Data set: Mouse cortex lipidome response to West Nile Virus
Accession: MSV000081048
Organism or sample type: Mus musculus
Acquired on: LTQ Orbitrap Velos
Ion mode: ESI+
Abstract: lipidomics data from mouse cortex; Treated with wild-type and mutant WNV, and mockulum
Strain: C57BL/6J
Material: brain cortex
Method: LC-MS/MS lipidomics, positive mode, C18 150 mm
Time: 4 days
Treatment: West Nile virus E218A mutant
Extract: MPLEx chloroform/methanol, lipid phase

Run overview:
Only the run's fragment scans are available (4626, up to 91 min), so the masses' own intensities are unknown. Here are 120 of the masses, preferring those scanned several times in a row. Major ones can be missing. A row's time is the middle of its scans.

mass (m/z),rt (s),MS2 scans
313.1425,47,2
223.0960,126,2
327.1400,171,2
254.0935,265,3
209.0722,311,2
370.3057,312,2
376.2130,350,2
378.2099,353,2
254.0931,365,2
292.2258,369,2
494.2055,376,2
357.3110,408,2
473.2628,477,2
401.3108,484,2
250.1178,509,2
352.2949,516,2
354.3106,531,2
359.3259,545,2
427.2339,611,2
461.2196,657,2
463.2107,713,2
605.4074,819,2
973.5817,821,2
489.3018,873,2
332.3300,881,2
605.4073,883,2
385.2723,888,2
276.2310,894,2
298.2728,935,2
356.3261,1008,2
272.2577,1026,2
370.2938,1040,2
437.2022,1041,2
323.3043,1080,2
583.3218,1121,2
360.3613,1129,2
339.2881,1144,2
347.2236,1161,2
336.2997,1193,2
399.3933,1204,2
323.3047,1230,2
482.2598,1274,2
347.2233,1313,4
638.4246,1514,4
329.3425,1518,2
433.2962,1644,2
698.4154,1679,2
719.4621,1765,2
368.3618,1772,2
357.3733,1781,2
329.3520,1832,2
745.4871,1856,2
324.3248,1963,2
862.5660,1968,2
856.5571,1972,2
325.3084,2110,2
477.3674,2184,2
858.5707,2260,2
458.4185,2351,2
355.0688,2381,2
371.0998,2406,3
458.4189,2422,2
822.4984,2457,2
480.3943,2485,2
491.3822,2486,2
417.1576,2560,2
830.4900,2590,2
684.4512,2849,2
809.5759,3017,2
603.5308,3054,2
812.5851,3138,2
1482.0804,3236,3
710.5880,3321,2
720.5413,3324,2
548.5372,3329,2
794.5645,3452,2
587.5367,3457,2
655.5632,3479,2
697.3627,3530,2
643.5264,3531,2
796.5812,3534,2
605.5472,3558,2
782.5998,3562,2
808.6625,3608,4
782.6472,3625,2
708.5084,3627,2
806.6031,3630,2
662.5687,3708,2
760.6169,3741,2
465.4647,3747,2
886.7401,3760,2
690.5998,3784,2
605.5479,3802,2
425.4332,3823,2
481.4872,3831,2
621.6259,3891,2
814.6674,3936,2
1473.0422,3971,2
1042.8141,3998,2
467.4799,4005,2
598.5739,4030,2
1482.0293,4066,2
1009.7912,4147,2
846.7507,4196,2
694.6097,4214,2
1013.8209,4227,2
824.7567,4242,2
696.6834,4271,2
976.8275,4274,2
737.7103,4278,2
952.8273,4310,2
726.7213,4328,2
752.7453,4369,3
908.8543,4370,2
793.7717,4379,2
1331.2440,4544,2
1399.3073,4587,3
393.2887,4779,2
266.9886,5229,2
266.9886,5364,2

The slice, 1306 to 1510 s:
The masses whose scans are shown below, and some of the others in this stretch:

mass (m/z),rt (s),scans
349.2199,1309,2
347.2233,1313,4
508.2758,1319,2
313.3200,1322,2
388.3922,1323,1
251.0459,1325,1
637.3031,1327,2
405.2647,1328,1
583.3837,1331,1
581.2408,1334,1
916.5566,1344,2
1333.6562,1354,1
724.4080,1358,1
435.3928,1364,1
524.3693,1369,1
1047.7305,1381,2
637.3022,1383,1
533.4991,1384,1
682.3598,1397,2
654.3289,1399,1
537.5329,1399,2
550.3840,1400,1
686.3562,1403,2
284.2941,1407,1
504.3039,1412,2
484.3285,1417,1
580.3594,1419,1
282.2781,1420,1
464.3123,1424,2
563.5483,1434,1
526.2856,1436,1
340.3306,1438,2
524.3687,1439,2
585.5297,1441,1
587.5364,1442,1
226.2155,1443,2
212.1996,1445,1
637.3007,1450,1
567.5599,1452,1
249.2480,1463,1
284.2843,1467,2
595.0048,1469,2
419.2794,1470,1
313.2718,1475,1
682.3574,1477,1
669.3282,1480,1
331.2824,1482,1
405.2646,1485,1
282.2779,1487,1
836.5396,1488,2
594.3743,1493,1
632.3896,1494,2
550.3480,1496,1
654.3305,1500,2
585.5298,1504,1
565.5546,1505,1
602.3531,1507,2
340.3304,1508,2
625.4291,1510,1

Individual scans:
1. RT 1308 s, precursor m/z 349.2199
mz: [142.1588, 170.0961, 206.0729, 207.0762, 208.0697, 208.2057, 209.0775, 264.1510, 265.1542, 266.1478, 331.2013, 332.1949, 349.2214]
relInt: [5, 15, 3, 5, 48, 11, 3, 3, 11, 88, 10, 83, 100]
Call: Losses from the precursor: NH3 to 332.1949. Fragments with one fitting formula: 142.1588 C9H20N+. Candidate ion formulas, none certain: C16H30N4NaO3+, score 0.41.

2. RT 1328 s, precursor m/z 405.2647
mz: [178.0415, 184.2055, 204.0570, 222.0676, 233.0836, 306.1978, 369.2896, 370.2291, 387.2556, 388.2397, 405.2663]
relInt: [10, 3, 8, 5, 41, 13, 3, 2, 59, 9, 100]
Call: Best ion formula, uncertain: C24H38ClN2O+. (p = 0.59).
Assigned peaks:
  178.0415: C10H9ClN+
  184.2055: C12H26N+
  204.0570: C12H11ClN+
  222.0676: C12H13ClNO+
  233.0836: C13H14ClN2+
  306.1978: C19H29ClN+ (loss of C5H9NO)
  369.2896: C24H37N2O+ (loss of HCl)
  387.2556: C24H36ClN2+ (loss of H2O)
  388.2397: C24H35ClNO+ (loss of NH3)
  405.2663: C24H38ClN2O+ precursor

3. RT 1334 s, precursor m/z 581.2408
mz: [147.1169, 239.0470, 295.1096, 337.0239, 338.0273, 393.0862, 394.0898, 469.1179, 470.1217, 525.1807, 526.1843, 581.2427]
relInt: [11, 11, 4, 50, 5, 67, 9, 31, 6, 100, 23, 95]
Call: Losses from the precursor: C4H8 to 525.1807. Fragments with one fitting formula: 147.1169 C11H15+.

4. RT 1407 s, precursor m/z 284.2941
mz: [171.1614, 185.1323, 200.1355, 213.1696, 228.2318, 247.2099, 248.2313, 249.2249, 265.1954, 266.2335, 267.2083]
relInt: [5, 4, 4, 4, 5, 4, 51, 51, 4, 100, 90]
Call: Best ion formula, uncertain: C18H38NO+. Much of the strong signal is not assigned to this ion.

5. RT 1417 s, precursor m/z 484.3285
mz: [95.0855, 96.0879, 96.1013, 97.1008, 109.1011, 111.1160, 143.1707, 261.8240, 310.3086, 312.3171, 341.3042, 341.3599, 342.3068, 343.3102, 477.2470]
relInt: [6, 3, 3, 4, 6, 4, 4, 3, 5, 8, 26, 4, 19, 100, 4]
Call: Losses from the precursor: C2H8NO4P to 343.3102. Fragments with one fitting formula: 109.1011 C8H13+, 95.0855 C7H11+.

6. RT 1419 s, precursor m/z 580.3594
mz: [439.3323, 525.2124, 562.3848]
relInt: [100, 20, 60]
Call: Ion formula C28H55NO9P+; adduct and structure open. (p = 0.97). Class: Glycerophospholipids. This scan alone may not settle the call.
Assigned peaks:
  439.3323: C26H48O3P+

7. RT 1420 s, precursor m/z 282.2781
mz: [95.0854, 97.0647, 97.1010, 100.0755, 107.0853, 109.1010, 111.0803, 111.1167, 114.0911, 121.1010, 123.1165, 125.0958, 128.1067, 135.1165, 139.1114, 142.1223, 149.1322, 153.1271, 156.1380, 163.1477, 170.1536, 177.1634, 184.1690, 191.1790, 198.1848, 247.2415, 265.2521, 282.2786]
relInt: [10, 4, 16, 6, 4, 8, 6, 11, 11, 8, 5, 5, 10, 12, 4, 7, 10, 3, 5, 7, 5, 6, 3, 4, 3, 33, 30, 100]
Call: A weak lead: FA 18:1 amide, C18H35NO, [M+H]+. (p = 0.53).
Assigned peaks:
  95.0854: C7H11+
  97.0647: C6H9O+
  97.1010: C7H13+
  100.0755: C5H10NO+
  107.0853: C8H11+
  109.1010: C8H13+
  111.0803: C7H11O+
  111.1167: C8H15+
  114.0911: C6H12NO+
  121.1010: C9H13+
  123.1165: C9H15+
  125.0958: C8H13O+
  128.1067: C7H14NO+
  135.1165: C10H15+
  139.1114: C9H15O+
  142.1223: C8H16NO+
  149.1322: C11H17+
  153.1271: C10H17O+
  156.1380: C9H18NO+
  170.1536: C10H20NO+
  184.1690: C11H22NO+ (loss of C7H14)
  198.1848: C12H24NO+ (loss of C6H12)
  247.2415: C18H31+ (loss of H2O + NH3)
  265.2521: C18H33O+ (loss of NH3)
  282.2786: C18H36NO+ precursor

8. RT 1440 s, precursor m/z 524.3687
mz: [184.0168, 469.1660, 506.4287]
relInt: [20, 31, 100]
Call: Best ion formula, uncertain: C26H55NO7P+. Much of the strong signal is not assigned to this ion.

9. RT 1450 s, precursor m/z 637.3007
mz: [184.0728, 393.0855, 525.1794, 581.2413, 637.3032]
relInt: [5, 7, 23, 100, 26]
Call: Losses from the precursor: C4H8 to 581.2413. Candidate ion formulas, none certain: C33H49O10S+, score 0.17.

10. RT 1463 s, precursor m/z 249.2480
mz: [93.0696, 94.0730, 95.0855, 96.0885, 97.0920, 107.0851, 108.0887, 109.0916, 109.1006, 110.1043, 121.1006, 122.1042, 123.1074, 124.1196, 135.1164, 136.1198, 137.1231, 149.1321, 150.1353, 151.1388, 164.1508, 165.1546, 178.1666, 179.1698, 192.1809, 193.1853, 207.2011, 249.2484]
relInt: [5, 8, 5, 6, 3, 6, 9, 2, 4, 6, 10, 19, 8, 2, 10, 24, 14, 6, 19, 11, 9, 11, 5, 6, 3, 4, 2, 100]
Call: Losses from the precursor: C4H8 to 193.1853.

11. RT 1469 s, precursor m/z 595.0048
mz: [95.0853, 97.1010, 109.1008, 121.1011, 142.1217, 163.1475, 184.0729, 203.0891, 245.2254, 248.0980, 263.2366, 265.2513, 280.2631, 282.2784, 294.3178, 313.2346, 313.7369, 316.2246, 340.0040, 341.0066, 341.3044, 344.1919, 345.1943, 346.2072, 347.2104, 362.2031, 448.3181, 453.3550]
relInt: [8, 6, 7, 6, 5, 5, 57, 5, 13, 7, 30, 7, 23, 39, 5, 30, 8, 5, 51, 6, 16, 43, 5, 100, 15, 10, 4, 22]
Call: Fragments with one fitting formula: 121.1011 C9H13+, 109.1008 C8H13+, 97.1010 C7H13+, 95.0853 C7H11+.

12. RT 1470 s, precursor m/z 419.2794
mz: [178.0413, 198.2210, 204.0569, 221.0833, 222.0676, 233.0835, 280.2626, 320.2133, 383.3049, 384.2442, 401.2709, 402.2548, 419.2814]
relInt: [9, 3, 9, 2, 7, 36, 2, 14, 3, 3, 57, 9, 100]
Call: Losses from the precursor: NH3 to 402.2548, H2O to 401.2709. Candidate ion formulas, none certain: C25H40ClN2O+, score 0.45.

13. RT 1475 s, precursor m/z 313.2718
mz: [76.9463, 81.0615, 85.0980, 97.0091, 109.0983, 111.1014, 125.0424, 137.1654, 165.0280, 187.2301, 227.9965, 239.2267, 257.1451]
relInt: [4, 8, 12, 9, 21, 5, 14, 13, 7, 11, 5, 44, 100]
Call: Best ion formula, uncertain: C19H37O3+. This scan alone may not settle the call.

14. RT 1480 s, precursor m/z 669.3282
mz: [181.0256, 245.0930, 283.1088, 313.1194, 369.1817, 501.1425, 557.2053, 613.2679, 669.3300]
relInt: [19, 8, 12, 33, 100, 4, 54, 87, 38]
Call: Losses from the precursor: C4H8 to 613.2679. Candidate ion formulas, none certain: C41H46N2NaO5+, score 0.17.

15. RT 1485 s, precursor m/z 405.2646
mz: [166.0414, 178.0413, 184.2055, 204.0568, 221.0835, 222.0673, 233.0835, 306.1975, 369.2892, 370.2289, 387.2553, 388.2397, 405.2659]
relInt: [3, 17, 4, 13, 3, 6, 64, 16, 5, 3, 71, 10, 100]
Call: Best ion formula, uncertain: C24H38ClN2O+. (p = 0.59).
Assigned peaks:
  178.0413: C10H9ClN+
  184.2055: C12H26N+
  204.0568: C12H11ClN+
  221.0835: C12H14ClN2+
  222.0673: C12H13ClNO+
  233.0835: C13H14ClN2+
  306.1975: C19H29ClN+ (loss of C5H9NO)
  369.2892: C24H37N2O+ (loss of HCl)
  387.2553: C24H36ClN2+ (loss of H2O)
  388.2397: C24H35ClNO+ (loss of NH3)
  405.2659: C24H38ClN2O+ precursor

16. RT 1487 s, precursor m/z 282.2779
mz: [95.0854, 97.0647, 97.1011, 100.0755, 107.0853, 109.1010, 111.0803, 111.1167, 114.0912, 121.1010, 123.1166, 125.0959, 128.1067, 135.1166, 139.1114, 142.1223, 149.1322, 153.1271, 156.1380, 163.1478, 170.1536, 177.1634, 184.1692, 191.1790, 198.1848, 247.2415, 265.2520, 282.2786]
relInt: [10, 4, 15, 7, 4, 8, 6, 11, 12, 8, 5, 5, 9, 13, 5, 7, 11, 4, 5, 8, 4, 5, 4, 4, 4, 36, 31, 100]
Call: A weak lead: FA 18:1 amide, C18H35NO, [M+H]+. (p = 0.50).
Assigned peaks:
  95.0854: C7H11+
  97.0647: C6H9O+
  97.1011: C7H13+
  100.0755: C5H10NO+
  107.0853: C8H11+
  109.1010: C8H13+
  111.0803: C7H11O+
  111.1167: C8H15+
  114.0912: C6H12NO+
  121.1010: C9H13+
  123.1166: C9H15+
  125.0959: C8H13O+
  128.1067: C7H14NO+
  135.1166: C10H15+
  139.1114: C9H15O+
  142.1223: C8H16NO+
  149.1322: C11H17+
  153.1271: C10H17O+
  156.1380: C9H18NO+
  170.1536: C10H20NO+
  184.1692: C11H22NO+ (loss of C7H14)
  198.1848: C12H24NO+ (loss of C6H12)
  247.2415: C18H31+ (loss of H2O + NH3)
  265.2520: C18H33O+ (loss of NH3)
  282.2786: C18H36NO+ precursor

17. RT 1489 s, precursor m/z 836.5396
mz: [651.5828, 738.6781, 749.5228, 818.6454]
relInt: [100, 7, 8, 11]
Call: Lipid PS 40:6 (C46H78NO10P, [M+H]+); chains and positions are not fixed. This scan alone may not settle the call. (p = 0.91)

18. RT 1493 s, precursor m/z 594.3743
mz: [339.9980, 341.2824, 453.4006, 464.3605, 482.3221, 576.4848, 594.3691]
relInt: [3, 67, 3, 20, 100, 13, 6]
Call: Candidate ion formulas, none certain: C29H57NO9P+, score 0.65; C34H53NNaO6+, score 0.10. If right, neutral C29H56NO9P, [M+H]+.

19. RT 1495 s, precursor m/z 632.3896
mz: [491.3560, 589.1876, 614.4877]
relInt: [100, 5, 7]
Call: Ion formula C32H59NO9P+; adduct and structure open. This scan alone may not settle the call.

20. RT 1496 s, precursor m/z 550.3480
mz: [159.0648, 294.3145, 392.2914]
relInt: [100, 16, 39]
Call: Tentatively CCCCCCCCCCCCC=COCC(COP(=O)(O)OCCNC(=O)CCCCC)OC(C)=O or a related isomer (C27H52NO8P, [M+H]+). (p = 0.51). Class: Glycerophospholipids.
Assigned peaks:
  159.0648: C7H11O4+
  294.3145: C20H40N+
  392.2914: C20H43NO4P+

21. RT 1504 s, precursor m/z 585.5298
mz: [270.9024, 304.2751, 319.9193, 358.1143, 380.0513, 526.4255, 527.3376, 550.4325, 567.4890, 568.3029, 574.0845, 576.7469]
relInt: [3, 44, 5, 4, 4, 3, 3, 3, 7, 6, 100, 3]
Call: Ion formula C36H70N2NaO2+; adduct and structure open. This ion alone may not settle the call. Much of the strong signal is not assigned to this ion.

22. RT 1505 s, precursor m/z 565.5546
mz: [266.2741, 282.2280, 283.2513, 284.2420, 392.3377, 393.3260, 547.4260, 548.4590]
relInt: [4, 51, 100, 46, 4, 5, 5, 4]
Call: Best ion formula, uncertain: C36H71N2O2+. What was isolated is the M+2 isotope of that ion. (p = 0.66)

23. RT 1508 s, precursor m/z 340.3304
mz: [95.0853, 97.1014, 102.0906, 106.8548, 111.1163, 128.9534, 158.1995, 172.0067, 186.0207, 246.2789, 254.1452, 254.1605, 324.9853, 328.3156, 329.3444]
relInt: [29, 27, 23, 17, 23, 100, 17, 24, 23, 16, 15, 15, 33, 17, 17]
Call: Fragments with one fitting formula: 111.1163 C8H15+, 97.1014 C7H13+, 95.0853 C7H11+.

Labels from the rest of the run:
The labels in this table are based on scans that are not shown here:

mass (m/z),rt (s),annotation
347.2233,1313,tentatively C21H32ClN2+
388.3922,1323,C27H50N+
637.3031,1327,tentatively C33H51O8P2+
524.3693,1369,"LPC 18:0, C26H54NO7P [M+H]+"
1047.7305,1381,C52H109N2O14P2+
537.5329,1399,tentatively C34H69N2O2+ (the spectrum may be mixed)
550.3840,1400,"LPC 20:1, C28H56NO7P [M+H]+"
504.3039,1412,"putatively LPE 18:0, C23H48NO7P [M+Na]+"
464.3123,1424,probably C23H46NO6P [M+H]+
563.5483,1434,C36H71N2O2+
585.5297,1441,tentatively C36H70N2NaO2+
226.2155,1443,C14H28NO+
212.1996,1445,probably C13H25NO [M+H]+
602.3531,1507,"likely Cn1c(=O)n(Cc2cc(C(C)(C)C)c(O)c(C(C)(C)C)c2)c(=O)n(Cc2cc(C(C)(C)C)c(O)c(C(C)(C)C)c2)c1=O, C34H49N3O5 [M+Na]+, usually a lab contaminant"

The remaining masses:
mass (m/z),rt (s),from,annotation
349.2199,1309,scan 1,unknown
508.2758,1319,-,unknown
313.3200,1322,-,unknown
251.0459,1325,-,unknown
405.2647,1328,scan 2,tentatively C24H38ClN2O+
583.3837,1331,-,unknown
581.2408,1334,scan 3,unknown
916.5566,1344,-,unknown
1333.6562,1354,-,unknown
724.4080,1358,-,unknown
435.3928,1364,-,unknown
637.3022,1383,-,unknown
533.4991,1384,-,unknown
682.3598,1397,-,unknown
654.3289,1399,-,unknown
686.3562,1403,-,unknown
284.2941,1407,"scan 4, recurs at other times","tentatively C18H38NO+ (the spectrum may be mixed) (perhaps background, or a peak's tail)"
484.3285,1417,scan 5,unknown
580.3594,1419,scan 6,probably C28H55NO9P+
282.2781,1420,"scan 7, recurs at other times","tentatively FA 18:1 amide, C18H35NO [M+H]+, usually a lab contaminant (perhaps background, or a peak's tail)"
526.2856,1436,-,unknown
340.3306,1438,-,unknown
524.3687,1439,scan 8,tentatively C26H55NO7P+ (the spectrum may be mixed)
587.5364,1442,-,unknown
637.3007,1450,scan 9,unknown
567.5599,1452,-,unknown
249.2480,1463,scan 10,unknown
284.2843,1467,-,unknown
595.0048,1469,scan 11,unknown
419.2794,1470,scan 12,unknown
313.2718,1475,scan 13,tentatively C19H37O3+
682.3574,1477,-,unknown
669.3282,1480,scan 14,unknown
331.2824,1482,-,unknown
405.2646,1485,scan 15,tentatively C24H38ClN2O+
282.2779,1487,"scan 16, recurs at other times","tentatively FA 18:1 amide, C18H35NO [M+H]+, usually a lab contaminant (perhaps background, or a peak's tail)"
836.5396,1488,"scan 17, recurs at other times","likely PS 40:6, C46H78NO10P [M+H]+ (perhaps background, or a peak's tail)"
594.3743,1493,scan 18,unknown
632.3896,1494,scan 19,probably C32H59NO9P+
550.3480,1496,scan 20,"tentatively CCCCCCCCCCCCC=COCC(COP(=O)(O)OCCNC(=O)CCCCC)OC(C)=O or an isomer, C27H52NO8P [M+H]+"
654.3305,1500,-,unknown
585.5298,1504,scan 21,probably C36H70N2NaO2+ (the spectrum may be mixed)
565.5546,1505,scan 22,perhaps an isotope peak of C36H71N2O2+
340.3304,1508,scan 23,unknown
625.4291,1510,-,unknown